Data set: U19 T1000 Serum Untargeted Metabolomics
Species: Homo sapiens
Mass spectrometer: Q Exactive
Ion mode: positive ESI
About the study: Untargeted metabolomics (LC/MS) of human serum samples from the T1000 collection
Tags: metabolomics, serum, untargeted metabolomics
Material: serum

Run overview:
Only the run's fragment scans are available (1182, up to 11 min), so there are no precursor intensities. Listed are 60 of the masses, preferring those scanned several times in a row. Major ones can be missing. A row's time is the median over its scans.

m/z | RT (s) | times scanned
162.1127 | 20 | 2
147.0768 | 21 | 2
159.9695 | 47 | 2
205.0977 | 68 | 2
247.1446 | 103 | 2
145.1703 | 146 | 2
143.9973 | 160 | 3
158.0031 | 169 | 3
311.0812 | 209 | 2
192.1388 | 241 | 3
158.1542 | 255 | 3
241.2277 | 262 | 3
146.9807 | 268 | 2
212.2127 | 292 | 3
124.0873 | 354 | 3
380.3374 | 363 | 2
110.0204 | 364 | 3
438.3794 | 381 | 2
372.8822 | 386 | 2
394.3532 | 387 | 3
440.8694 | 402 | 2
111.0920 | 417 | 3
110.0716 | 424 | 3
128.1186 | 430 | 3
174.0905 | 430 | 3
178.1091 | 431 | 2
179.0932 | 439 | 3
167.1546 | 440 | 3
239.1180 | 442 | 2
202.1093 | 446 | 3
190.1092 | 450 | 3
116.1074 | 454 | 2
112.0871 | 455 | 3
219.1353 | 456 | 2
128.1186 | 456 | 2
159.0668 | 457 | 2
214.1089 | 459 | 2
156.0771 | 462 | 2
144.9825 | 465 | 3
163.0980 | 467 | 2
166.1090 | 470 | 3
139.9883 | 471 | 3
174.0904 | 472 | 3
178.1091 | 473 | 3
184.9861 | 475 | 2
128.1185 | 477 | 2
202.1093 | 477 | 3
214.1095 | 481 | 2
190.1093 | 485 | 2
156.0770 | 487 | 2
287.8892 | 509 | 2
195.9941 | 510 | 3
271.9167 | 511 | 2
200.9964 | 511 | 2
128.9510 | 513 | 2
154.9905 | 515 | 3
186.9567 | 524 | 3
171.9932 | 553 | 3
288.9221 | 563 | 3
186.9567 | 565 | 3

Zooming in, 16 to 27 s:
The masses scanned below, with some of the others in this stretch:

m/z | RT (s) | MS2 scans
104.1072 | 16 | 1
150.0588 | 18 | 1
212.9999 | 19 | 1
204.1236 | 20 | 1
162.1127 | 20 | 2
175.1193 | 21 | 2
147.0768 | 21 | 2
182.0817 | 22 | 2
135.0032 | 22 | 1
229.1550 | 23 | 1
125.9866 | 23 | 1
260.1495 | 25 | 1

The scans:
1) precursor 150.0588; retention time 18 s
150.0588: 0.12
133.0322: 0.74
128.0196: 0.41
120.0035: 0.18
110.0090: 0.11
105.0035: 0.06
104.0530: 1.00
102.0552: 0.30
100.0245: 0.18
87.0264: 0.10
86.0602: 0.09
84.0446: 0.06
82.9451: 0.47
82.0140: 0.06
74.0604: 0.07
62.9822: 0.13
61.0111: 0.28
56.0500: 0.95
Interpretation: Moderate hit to Methionine, CSCCC(N)C(=O)O; C5H11NO2S as [M+H]+. The formula is firmer than the structure. Class: Carboxylic acids and derivatives.
Fragment ions:
m/z 150.0588 precursor
m/z 133.0322 C5H9O2S+ (loss of NH3)
m/z 104.0530 C4H10NS+ (loss of CH2O2)
m/z 102.0552 C4H8NO2+ (loss of CH4S)
m/z 87.0264 C4H7S+ (loss of CH5NO2)
m/z 84.0446 C4H6NO+
m/z 74.0604 C3H8NO+ (loss of C2H4OS)
m/z 61.0111 C2H5S+ (loss of C3H7NO2)
m/z 56.0500 C3H6N+ (loss of C2H6O2S)

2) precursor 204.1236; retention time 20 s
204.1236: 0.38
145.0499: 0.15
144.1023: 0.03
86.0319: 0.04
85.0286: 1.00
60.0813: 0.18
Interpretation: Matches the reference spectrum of Acetylcarnitine. Formula C9H18NO4, ion [M]+, structure CC(=O)OC(CC(=O)O)C[N+](C)(C)C. Lipid shorthand: CAR 2:0. Belongs to Lipids and lipid-like molecules > Fatty Acyls.
Fragment ions:
m/z 204.1236 precursor
m/z 145.0499 C6H9O4+ (*CC(CC(=O)O)OC(C)=O)
m/z 144.1023 C7H14NO2+ (loss of C2H4O2)
m/z 85.0286 C4H5O2+ acylcarnitine marker
m/z 60.0813 C3H10N+ protonated trimethylamine

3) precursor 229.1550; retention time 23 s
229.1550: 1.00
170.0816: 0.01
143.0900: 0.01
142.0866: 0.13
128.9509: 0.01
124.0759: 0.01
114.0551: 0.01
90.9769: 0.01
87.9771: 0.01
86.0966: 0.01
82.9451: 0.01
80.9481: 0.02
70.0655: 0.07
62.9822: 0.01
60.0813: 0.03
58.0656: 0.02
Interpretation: Composition C11H21N2O3+; not identified further. Estimated probability 1.00. Likely class: Carboxylic acids and derivatives.
Fragment ions:
m/z 229.1550 precursor
m/z 170.0816 C8H12NO3+ (loss of C3H9N)
m/z 142.0866 C7H12NO2+ (loss of C4H9NO)
m/z 124.0759 C7H10NO+
m/z 114.0551 C5H8NO2+
m/z 86.0966 C5H12N+
m/z 70.0655 C4H8N+
m/z 60.0813 C3H10N+
m/z 58.0656 C3H8N+

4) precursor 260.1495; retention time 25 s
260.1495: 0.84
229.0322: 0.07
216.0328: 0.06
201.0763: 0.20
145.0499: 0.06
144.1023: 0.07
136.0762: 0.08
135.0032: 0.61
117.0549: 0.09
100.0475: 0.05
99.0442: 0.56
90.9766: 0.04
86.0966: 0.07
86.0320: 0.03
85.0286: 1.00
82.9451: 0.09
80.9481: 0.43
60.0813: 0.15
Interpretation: [M+H]+ of CAR 5:1;O, C12H21NO5 (rule-based lipid annotation).
Fragment ions:
m/z 260.1495 precursor
m/z 201.0763 C9H13O5+ (loss of C3H9N)
m/z 145.0499 C6H9O4+
m/z 144.1023 C7H14NO2+
m/z 136.0762 C8H10NO+
m/z 117.0549 C5H9O3+
m/z 99.0442 C5H7O2+
m/z 86.0966 C5H12N+
m/z 85.0286 C4H5O2+
m/z 60.0813 C3H10N+

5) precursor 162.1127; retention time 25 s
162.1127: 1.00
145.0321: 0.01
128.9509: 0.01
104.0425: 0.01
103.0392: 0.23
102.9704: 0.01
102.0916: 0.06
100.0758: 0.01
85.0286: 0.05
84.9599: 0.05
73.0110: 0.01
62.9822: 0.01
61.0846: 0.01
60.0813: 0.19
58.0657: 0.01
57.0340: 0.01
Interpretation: Composition C7H16NO3+; not identified further. Estimated probability 1.00. Likely class: Organonitrogen compounds.
Fragment ions:
m/z 162.1127 precursor
m/z 103.0392 C4H7O3+ (loss of C3H9N)
m/z 102.0916 C5H12NO+ (loss of C2H4O2)
m/z 85.0286 C4H5O2+
m/z 60.0813 C3H10N+

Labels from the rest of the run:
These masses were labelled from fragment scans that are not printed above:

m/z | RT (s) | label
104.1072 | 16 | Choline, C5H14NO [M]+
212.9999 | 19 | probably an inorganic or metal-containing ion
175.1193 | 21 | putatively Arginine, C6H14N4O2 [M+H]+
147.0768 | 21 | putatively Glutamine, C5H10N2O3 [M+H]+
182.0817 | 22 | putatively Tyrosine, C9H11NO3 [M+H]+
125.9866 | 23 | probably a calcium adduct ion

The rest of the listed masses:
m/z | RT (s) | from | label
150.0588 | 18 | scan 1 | tentatively Methionine or an isomer, C5H11NO2S [M+H]+
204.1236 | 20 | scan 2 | putatively Acetylcarnitine, C9H18NO4 [M]+
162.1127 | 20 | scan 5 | C7H16NO3+
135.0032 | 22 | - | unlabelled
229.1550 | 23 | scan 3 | C11H21N2O3+
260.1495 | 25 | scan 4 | CAR 5:1;O, C12H21NO5 [M+H]+